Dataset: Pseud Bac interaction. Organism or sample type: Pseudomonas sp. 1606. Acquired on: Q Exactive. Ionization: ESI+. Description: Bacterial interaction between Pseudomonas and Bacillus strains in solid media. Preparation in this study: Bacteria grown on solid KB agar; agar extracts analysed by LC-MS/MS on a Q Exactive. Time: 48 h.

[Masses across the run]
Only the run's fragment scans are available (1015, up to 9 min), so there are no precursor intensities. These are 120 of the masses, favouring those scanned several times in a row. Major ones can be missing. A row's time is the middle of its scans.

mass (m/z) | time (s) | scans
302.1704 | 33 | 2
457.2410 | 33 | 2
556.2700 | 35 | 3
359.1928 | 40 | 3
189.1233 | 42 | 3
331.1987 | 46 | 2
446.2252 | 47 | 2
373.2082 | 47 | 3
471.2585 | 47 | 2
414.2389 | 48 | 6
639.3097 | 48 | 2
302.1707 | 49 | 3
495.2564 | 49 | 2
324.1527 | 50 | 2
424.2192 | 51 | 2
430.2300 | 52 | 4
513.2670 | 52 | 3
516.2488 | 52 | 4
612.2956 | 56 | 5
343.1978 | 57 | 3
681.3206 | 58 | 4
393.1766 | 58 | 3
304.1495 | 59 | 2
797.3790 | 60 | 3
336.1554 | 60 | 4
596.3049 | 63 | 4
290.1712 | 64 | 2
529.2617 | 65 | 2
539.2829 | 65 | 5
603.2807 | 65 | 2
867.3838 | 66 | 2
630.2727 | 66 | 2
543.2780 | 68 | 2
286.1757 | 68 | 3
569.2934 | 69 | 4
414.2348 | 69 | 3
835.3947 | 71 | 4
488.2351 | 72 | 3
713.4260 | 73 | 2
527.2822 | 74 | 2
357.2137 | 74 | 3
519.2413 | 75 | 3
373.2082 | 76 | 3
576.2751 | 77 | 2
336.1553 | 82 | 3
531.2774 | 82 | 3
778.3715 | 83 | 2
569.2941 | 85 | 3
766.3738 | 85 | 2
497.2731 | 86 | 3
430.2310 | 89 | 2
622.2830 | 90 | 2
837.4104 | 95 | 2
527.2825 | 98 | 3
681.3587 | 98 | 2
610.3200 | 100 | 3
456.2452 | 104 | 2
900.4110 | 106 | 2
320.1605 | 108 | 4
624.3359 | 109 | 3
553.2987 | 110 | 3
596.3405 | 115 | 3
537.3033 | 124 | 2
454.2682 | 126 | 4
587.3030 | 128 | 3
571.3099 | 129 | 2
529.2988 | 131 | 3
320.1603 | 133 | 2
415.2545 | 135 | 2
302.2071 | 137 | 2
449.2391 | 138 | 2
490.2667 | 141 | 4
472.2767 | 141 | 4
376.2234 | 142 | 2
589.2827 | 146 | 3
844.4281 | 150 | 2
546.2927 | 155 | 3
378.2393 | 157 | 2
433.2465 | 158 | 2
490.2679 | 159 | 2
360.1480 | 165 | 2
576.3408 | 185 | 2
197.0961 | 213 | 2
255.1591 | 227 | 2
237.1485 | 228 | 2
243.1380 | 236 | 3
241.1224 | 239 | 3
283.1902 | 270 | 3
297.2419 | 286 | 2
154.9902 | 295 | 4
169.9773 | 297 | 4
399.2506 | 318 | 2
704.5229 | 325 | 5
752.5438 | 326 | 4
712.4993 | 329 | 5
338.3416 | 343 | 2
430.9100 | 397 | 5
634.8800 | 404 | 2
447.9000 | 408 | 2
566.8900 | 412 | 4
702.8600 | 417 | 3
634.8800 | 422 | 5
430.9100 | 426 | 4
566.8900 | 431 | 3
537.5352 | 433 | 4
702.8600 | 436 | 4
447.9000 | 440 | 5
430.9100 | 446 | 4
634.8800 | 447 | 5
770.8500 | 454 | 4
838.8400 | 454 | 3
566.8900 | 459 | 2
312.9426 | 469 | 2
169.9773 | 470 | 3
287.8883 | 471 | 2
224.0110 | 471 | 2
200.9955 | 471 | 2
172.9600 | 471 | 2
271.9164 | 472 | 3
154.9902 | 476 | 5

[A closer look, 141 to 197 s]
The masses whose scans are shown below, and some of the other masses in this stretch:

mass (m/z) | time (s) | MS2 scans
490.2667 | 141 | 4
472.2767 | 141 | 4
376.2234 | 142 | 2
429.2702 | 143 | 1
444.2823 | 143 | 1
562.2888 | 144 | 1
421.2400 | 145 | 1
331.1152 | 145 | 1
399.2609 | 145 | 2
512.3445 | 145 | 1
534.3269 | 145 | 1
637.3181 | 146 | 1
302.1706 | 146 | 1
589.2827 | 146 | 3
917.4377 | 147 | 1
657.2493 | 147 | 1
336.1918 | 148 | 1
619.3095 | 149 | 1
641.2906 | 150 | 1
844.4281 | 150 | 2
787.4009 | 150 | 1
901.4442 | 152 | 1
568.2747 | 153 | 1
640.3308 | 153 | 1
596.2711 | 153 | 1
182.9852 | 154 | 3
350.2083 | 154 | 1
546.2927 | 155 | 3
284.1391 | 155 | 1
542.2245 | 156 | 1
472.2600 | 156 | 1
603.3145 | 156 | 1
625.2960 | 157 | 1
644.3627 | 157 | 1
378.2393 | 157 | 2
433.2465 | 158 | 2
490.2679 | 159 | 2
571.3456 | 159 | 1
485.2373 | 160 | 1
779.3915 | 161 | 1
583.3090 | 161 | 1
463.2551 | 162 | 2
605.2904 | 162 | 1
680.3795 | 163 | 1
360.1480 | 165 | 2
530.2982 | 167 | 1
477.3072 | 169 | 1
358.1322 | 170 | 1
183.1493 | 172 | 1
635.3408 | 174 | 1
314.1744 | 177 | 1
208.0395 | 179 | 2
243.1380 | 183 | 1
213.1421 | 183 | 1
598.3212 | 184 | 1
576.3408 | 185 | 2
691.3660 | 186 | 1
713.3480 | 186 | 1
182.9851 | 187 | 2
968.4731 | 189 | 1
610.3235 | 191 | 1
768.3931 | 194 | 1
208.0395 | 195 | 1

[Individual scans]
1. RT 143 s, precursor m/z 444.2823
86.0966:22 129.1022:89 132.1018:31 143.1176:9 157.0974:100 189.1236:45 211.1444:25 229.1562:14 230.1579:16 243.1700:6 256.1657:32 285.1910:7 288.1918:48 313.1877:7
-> Ion C20H38N5O6+, likely [M+H]+ of C20H37N5O6; structure open. (p = 0.99). Likely class: Polypeptides.
Peak formulas, by exact mass: m/z 86.0966 C5H12N+ | m/z 129.1022 C6H13N2O+ | m/z 132.1018 C6H14NO2+ | m/z 143.1176 C7H15N2O+ | m/z 157.0974 C7H13N2O2+ | m/z 189.1236 C8H17N2O3+ | m/z 211.1444 C11H19N2O2+ | m/z 243.1700 C12H23N2O3+ | m/z 256.1657 C12H22N3O3+ | m/z 288.1918 C13H26N3O4+ | m/z 313.1877 C14H25N4O4+

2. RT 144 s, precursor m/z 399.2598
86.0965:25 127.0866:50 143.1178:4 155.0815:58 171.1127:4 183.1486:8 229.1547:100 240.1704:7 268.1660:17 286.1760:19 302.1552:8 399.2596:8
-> Ion C19H35N4O5+, likely [M+H]+ of C19H34N4O5; structure open. (p = 0.99). Likely class: Polypeptides.
Peak formulas, by exact mass: m/z 86.0965 C5H12N+ | m/z 127.0866 C6H11N2O+ | m/z 143.1178 C7H15N2O+ | m/z 155.0815 C7H11N2O2+ | m/z 183.1486 C10H19N2O+ | m/z 229.1547 C11H21N2O3+ | m/z 240.1704 C12H22N3O2+ | m/z 268.1660 C13H22N3O3+ | m/z 286.1760 C13H24N3O4+ | m/z 399.2596 precursor

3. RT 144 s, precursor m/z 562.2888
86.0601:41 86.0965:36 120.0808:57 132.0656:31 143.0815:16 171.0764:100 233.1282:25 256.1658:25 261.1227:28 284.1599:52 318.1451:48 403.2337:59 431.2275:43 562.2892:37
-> Ion C27H40N5O8+, likely [M+H]+ of C27H39N5O8; structure open. (p = 0.98).
Peak formulas, by exact mass: m/z 86.0601 C4H8NO+ | m/z 86.0965 C5H12N+ | m/z 120.0808 C8H10N+ | m/z 132.0656 C5H10NO3+ | m/z 143.0815 C6H11N2O2+ | m/z 171.0764 C7H11N2O3+ | m/z 233.1282 C13H17N2O2+ | m/z 256.1658 C12H22N3O3+ | m/z 261.1227 C14H17N2O3+ | m/z 284.1599 C13H22N3O4+ | m/z 318.1451 C16H20N3O4+ | m/z 431.2275 C22H31N4O5+ | m/z 562.2892 precursor

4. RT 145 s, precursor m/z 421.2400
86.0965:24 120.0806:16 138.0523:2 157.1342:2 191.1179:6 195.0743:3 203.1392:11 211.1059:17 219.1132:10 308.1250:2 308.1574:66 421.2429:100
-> Small ions: 120.0806 C8H10N+, 86.0965 C5H12N+. Possible markers: 120.0806 (phenylalanine immonium), 86.0965 (leucine or isoleucine immonium).

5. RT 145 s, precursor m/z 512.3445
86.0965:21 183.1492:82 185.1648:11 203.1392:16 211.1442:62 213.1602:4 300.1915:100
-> Ion C25H46N5O6+, likely [M+H]+ of C25H45N5O6; structure open. (p = 0.99). Likely class: Polypeptides.
Peak formulas, by exact mass: m/z 86.0965 C5H12N+ | m/z 183.1492 C10H19N2O+ | m/z 185.1648 C10H21N2O+ | m/z 203.1392 C9H19N2O3+ | m/z 211.1442 C11H19N2O2+ | m/z 213.1602 C11H21N2O2+ | m/z 300.1915 C14H26N3O4+

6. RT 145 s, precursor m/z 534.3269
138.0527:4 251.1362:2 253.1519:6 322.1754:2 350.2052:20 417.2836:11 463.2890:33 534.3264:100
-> Appears at about the same time as scan 5, and the two masses fit one molecule, C25H45N5O6, as [M+H]+ there and [M+Na]+ here. That would make the ion C25H45N5NaO6+.
Peak formulas, by exact mass: m/z 138.0527 C5H9NNaO2+ | m/z 251.1362 C11H20N2NaO3+ | m/z 253.1519 C11H22N2NaO3+ | m/z 350.2052 C16H29N3NaO4+ | m/z 417.2836 C21H38N4NaO3+ | m/z 463.2890 C22H40N4NaO5+ (loss of C3H5NO) | m/z 534.3264 precursor

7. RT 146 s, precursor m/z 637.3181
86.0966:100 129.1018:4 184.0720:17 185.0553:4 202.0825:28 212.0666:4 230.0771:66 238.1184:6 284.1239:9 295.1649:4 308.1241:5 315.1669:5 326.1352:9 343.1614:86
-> Ion C29H45N6O10+, likely [M+H]+ of C29H44N6O10; structure open. (p = 0.88).
Peak formulas, by exact mass: m/z 86.0966 C5H12N+ | m/z 202.0825 C7H12N3O4+ | m/z 212.0666 C8H10N3O4+ | m/z 230.0771 C8H12N3O5+ | m/z 238.1184 C11H16N3O3+ | m/z 284.1239 C12H18N3O5+ | m/z 295.1649 C15H23N2O4+ | m/z 308.1241 C14H18N3O5+ | m/z 315.1669 C13H23N4O5+ | m/z 326.1352 C14H20N3O6+

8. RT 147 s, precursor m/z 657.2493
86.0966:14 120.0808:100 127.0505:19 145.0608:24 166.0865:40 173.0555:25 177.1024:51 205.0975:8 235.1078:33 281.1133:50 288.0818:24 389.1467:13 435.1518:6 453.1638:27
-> Ion C30H37N6O11+, likely [M+H]+ of C30H36N6O11; structure open. (p = 0.97). Likely class: Polypeptides.
Ranked candidates for C30H36N6O11 [M+H]+: NCC(=O)NC(Cc1ccccc1)C(=O)NC(CC(=O)O)C(=O)NCC(=O)NC(CC(=O)O)C(=O)NC(Cc1ccccc1)C(=O)O (in silico) 0.20 | NC(Cc1ccccc1)C(=O)NCC(=O)NC(CC(=O)O)C(=O)NCC(=O)NC(CC(=O)O)C(=O)NC(Cc1ccccc1)C(=O)O (in silico) 0.03 | other 0.77
Peak formulas, by exact mass: m/z 86.0966 C5H12N+ | m/z 120.0808 C8H10N+ | m/z 127.0505 C5H7N2O2+ | m/z 145.0608 C5H9N2O3+ | m/z 166.0865 C9H12NO2+ | m/z 173.0555 C6H9N2O4+ | m/z 177.1024 C10H13N2O+ | m/z 205.0975 C11H13N2O2+ | m/z 235.1078 C12H15N2O3+ | m/z 281.1133 C13H17N2O5+ | m/z 389.1467 C18H21N4O6+ | m/z 435.1518 C19H23N4O8+

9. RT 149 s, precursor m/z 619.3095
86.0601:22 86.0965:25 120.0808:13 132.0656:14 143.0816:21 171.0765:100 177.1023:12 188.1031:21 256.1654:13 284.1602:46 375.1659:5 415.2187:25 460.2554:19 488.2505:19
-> Ion C29H43N6O9+, likely [M+H]+ of C29H42N6O9; structure open. (p = 1.00).
Ranked candidates for C29H42N6O9 [M+H]+: CC(C)CC(NC(=O)CNC(=O)C1CC(O)CN1C(=O)C(Cc1ccccc1)NC(=O)CN)C(=O)N1CC(O)CC1C(=O)O (in silico) 0.12 | CCC(C)C(NC(=O)CNC(=O)C1CC(O)CN1C(=O)C(Cc1ccccc1)NC(=O)CN)C(=O)N1CC(O)CC1C(=O)O (in silico) 0.03 | other 0.85
Peak formulas, by exact mass: m/z 86.0601 C4H8NO+ | m/z 86.0965 C5H12N+ | m/z 120.0808 C8H10N+ | m/z 132.0656 C5H10NO3+ | m/z 143.0816 C6H11N2O2+ | m/z 171.0765 C7H11N2O3+ | m/z 177.1023 C10H13N2O+ | m/z 188.1031 C7H14N3O3+ | m/z 256.1654 C12H22N3O3+ | m/z 284.1602 C13H22N3O4+ | m/z 415.2187 C18H31N4O7+ | m/z 488.2505 C24H34N5O6+

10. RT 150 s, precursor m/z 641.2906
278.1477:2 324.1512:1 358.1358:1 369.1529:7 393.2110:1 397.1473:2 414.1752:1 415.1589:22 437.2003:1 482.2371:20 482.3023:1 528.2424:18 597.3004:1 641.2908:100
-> Appears at about the same time as scan 9, and the two masses fit one molecule, C29H42N6O9, as [M+H]+ there and [M+Na]+ here. The ion is then C29H42N6NaO9+.
Peak formulas, by exact mass: m/z 278.1477 C12H21N3NaO3+ | m/z 324.1512 C10H22N5O7+ | m/z 358.1358 C13H20N5O7+ | m/z 482.3023 C28H40N3O4+ | m/z 528.2424 C24H35N5NaO7+ | m/z 597.3004 C28H42N6NaO7+ (loss of CO2) | m/z 641.2908 precursor

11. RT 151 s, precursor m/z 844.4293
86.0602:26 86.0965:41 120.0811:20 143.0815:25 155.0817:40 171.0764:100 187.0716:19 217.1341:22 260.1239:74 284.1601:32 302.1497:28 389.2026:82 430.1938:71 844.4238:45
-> Small ions: 171.0764 C7H11N2O3+, 155.0817 C7H11N2O2+, 143.0815 C6H11N2O2+, 120.0811 C8H10N+, 86.0965 C5H12N+, 86.0602 C4H8NO+. Possible markers: 120.0811 (phenylalanine immonium), 86.0965 (leucine or isoleucine immonium).

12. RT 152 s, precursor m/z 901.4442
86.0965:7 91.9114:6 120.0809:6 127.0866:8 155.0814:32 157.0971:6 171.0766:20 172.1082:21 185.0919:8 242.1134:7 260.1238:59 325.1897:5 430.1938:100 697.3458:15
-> Small ions: 172.1082 C7H14N3O2+, 171.0766 C7H11N2O3+, 157.0971 C7H13N2O2+, 155.0814 C7H11N2O2+, 127.0866 C6H11N2O+, 120.0809 C8H10N+, 86.0965 C5H12N+.

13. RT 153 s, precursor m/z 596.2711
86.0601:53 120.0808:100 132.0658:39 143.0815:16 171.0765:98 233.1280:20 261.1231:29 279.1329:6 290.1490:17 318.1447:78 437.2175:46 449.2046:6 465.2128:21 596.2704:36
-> Ion C30H38N5O8+, likely [M+H]+ of C30H37N5O8; structure open. (p = 1.00). Likely class: Carboxylic acids and derivatives.
Ranked candidates for C30H37N5O8 [M+H]+: NC(Cc1ccccc1)C(=O)N1CC(O)CC1C(=O)NCC(=O)NC(Cc1ccccc1)C(=O)N1CC(O)CC1C(=O)O (in silico) 0.13 | other 0.87
Peak formulas, by exact mass: m/z 86.0601 C4H8NO+ | m/z 120.0808 C8H10N+ | m/z 132.0658 C5H10NO3+ | m/z 143.0815 C6H11N2O2+ | m/z 171.0765 C7H11N2O3+ | m/z 233.1280 C13H17N2O2+ | m/z 261.1231 C14H17N2O3+ | m/z 290.1490 C15H20N3O3+ | m/z 318.1447 C16H20N3O4+ | m/z 465.2128 C25H29N4O5+ | m/z 596.2704 precursor

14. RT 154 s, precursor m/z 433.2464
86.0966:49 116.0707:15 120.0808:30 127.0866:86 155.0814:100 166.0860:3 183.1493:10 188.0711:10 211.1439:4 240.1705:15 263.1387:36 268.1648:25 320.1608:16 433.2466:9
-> Small ions: 155.0814 C7H11N2O2+, 127.0866 C6H11N2O+, 120.0808 C8H10N+, 116.0707 C5H10NO2+, 86.0966 C5H12N+. Possible markers: 120.0808 (phenylalanine immonium), 86.0966 (leucine or isoleucine immonium).

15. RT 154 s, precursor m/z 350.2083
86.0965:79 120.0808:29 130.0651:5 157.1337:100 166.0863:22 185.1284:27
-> [M+H]+ of C18H27N3O4; probably Ile-Ala-Phe, CCC(C)C(N)C(=O)NC(C)C(=O)NC(Cc1ccccc1)C(=O)O or a near isomer. (p = 0.72). Likely class: Polypeptides.
Peak formulas, by exact mass: m/z 86.0965 C5H12N+ | m/z 120.0808 C8H10N+ | m/z 130.0651 C9H8N+ | m/z 157.1337 C8H17N2O+ | m/z 166.0863 C9H12NO2+ | m/z 185.1284 C9H17N2O2+

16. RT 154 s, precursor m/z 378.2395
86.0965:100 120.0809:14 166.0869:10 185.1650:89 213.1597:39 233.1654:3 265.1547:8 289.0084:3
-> [M+H]+ of C20H31N3O4; a weak lead is Ile-Val-Phe, CCC(C)C(N)C(=O)NC(C(=O)NC(Cc1ccccc1)C(=O)O)C(C)C or something close to it. (p = 0.52). Likely class: Polypeptides.
Ranked candidates for C20H31N3O4 [M+H]+: Ile-Val-Phe, CCC(C)C(N)C(=O)NC(C(=O)NC(Cc1ccccc1)C(=O)O)C(C)C 0.13 | Leu-Val-Phe, CC(C)CC(N)C(=O)NC(C(=O)NC(Cc1ccccc1)C(=O)O)C(C)C 0.10 | Val-Leu-Phe, CC(C)CC(NC(=O)C(N)C(C)C)C(=O)NC(Cc1ccccc1)C(=O)O 0.07 | Val-Ile-Phe, CCC(C)C(NC(=O)C(N)C(C)C)C(=O)NC(Cc1ccccc1)C(=O)O 0.06 | other 0.64
Peak formulas, by exact mass: m/z 86.0965 C5H12N+ | m/z 120.0809 C8H10N+ | m/z 166.0869 C9H12NO2+ | m/z 185.1650 C10H21N2O+ | m/z 213.1597 C11H21N2O2+ | m/z 265.1547 C14H21N2O3+

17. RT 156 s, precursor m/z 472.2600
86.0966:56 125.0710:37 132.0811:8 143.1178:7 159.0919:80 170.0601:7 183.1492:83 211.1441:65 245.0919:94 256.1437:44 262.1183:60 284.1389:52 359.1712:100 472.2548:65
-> Small ions: 159.0919 C10H11N2+, 143.1178 C7H15N2O+, 132.0811 C9H10N+, 125.0710 C6H9N2O+, 86.0966 C5H12N+. Possible markers: 159.0919 (tryptophan immonium), 86.0966 (leucine or isoleucine immonium).

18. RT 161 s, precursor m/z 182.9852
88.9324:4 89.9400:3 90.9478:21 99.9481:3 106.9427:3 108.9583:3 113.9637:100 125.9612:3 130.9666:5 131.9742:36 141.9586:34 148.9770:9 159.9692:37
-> Likely inorganic or metal-containing ion. (p = 0.80)

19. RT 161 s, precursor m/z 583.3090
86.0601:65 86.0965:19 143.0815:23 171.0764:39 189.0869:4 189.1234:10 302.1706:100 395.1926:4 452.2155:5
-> Ion formula probably C26H43N6O9+. (p = 0.80).
Peak formulas, by exact mass: m/z 86.0601 C4H8NO+ | m/z 86.0965 C5H12N+ | m/z 143.0815 C6H11N2O2+ | m/z 171.0764 C7H11N2O3+ | m/z 189.0869 C7H13N2O4+ | m/z 189.1234 C8H17N2O3+ | m/z 302.1706 C13H24N3O5+ | m/z 395.1926 C18H27N4O6+

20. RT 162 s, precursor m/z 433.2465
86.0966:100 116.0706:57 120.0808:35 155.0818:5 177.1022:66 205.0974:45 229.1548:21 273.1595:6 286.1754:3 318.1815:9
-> Ion C22H33N4O5+, likely [M+H]+ of C22H32N4O5; structure open. This ion alone may not settle the call. (p = 0.83).
Peak formulas, by exact mass: m/z 86.0966 C5H12N+ | m/z 116.0706 C5H10NO2+ | m/z 120.0808 C8H10N+ | m/z 155.0818 C7H11N2O2+ | m/z 177.1022 C10H13N2O+ | m/z 205.0974 C11H13N2O2+ | m/z 229.1548 C11H21N2O3+ | m/z 273.1595 C16H21N2O2+ | m/z 318.1815 C17H24N3O3+

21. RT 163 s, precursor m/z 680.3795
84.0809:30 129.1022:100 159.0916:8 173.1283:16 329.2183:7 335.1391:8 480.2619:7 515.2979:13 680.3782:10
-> Small ions: 173.1283 C8H17N2O2+, 159.0916 C10H11N2+, 129.1022 C6H13N2O+, 84.0809 C5H10N+. Possible markers: 84.0809 (lysine or pipecolate immonium).

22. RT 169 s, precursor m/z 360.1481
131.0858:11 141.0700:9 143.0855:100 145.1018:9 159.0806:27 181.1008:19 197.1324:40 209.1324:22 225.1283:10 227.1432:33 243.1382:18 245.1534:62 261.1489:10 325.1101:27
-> Precursor loses H2O + NH3 to 325.1101. Small ions: 145.1018 C11H13+, 143.0855 C11H11+, 141.0700 C11H9+, 131.0858 C10H11+. Tentative formulas, best first: C19H23ClN3O2+, score 0.09.

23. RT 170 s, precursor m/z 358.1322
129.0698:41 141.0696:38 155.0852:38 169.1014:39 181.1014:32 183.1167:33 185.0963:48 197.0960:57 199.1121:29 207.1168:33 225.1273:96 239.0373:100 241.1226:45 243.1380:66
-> Probably not a sample metabolite as such: calcium adduct ion, CaC18H24NO4+. (p = 0.52)

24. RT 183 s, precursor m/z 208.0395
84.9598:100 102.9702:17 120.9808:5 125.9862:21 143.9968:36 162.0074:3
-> Probably not a sample metabolite as such: calcium adduct ion, CaC7H10N3O2+. (p = 0.80)

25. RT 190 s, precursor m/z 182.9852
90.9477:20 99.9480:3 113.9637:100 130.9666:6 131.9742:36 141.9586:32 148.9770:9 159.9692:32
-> Likely inorganic or metal-containing ion. (p = 0.80)

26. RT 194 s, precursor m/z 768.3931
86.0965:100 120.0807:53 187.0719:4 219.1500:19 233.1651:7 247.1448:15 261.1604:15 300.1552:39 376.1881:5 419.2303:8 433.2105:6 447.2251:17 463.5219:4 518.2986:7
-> Small ions: 120.0807 C8H10N+, 86.0965 C5H12N+. Possible markers: 120.0807 (phenylalanine immonium), 86.0965 (leucine or isoleucine immonium).

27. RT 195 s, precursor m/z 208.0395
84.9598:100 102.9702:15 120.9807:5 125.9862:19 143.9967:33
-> Probably not a sample metabolite as such: calcium adduct ion, CaC7H10N3O2+. (p = 0.80)

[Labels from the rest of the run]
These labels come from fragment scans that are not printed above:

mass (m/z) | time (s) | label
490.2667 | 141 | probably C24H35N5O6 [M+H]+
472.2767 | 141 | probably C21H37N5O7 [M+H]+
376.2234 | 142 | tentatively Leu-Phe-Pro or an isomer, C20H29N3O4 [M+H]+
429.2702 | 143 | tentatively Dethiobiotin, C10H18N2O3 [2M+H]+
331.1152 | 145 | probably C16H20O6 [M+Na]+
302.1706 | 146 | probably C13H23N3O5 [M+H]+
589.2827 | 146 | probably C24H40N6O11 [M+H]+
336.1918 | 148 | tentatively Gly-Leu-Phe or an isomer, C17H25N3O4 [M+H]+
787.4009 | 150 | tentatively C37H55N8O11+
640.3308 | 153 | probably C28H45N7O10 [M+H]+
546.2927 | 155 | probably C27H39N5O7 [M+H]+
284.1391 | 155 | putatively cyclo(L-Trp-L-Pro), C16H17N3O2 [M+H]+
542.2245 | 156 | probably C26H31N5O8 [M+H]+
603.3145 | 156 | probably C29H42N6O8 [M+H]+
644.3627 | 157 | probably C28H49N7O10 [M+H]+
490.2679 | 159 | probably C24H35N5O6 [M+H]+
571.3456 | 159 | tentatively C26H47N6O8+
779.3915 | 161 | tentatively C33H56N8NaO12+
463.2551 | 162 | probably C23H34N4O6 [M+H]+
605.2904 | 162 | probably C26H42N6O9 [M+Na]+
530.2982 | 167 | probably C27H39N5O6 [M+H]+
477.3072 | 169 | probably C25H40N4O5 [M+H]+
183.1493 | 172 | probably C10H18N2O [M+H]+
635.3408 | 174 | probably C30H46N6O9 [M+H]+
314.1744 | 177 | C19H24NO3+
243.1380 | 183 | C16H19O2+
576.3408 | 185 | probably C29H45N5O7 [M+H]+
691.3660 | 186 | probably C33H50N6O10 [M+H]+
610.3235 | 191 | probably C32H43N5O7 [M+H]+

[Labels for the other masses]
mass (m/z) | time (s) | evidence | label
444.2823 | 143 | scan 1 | probably C20H37N5O6 [M+H]+
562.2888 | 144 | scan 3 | probably C27H39N5O8 [M+H]+
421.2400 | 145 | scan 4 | no label
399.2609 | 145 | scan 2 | probably C19H34N4O5 [M+H]+
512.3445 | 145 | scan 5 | probably C25H45N5O6 [M+H]+
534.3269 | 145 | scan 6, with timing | probably [M+Na]+ of the molecule that gives 512.3445 (C25H45N5O6)
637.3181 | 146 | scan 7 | probably C29H44N6O10 [M+H]+
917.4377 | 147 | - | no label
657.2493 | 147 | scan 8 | probably C30H36N6O11 [M+H]+
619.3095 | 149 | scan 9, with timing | probably [M+H]+ of the molecule that gives 641.2906 (C29H42N6O9)
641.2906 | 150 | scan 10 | probably C29H42N6O9 [M+Na]+
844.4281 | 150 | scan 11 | no label
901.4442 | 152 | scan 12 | no label
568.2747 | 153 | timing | probably [M+Na]+ of the molecule that gives 546.2927 (C27H39N5O7)
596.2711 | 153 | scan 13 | probably C30H37N5O8 [M+H]+
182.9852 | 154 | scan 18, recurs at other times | probably an inorganic or metal-containing ion (perhaps background, or a peak's tail)
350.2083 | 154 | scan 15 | likely Ile-Ala-Phe or an isomer, C18H27N3O4 [M+H]+
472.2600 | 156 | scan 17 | no label
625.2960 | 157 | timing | probably [M+Na]+ of the molecule that gives 603.3145 (C29H42N6O8)
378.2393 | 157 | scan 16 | tentatively Ile-Val-Phe or an isomer, C20H31N3O4 [M+H]+
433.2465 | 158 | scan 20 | probably C22H32N4O5 [M+H]+
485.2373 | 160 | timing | probably [M+Na]+ of the molecule that gives 463.2551 (C23H34N4O6)
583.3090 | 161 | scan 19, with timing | probably [M+H]+ of the molecule that gives 605.2904 (C26H42N6O9)
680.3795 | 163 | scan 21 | no label
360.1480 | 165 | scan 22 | no label
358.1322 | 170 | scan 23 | probably a calcium adduct ion
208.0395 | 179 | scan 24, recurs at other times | probably a calcium adduct ion (perhaps background, or a peak's tail)
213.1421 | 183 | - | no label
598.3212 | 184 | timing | probably [M+Na]+ of the molecule that gives 576.3408 (C29H45N5O7)
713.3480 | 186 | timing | probably [M+Na]+ of the molecule that gives 691.3660 (C33H50N6O10)
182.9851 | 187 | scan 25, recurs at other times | probably an inorganic or metal-containing ion (perhaps background, or a peak's tail)
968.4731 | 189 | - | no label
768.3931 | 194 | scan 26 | no label
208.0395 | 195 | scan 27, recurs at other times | probably a calcium adduct ion (perhaps background, or a peak's tail)

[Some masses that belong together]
- At 145 s, 2 masses probably come from one molecule, C25H45N5O6: 512.3445 [M+H]+ and 534.3269 [M+Na]+.
- At 150 s, 2 masses probably come from one molecule, C29H42N6O9: 641.2906 [M+Na]+ and 619.3095 [M+H]+.
- At 155 s, 2 masses probably come from one molecule, C27H39N5O7: 546.2927 [M+H]+ and 568.2747 [M+Na]+.
- At 156 s, 2 masses probably come from one molecule, C29H42N6O8: 603.3145 [M+H]+ and 625.2960 [M+Na]+.
- At 162 s, 2 masses probably come from one molecule, C23H34N4O6: 463.2551 [M+H]+ and 485.2373 [M+Na]+.
- At 162 s, 2 masses probably come from one molecule, C26H42N6O9: 605.2904 [M+Na]+ and 583.3090 [M+H]+.
- At 185 s, 2 masses probably come from one molecule, C29H45N5O7: 576.3408 [M+H]+ and 598.3212 [M+Na]+.
- At 186 s, 2 masses probably come from one molecule, C33H50N6O10: 691.3660 [M+H]+ and 713.3480 [M+Na]+.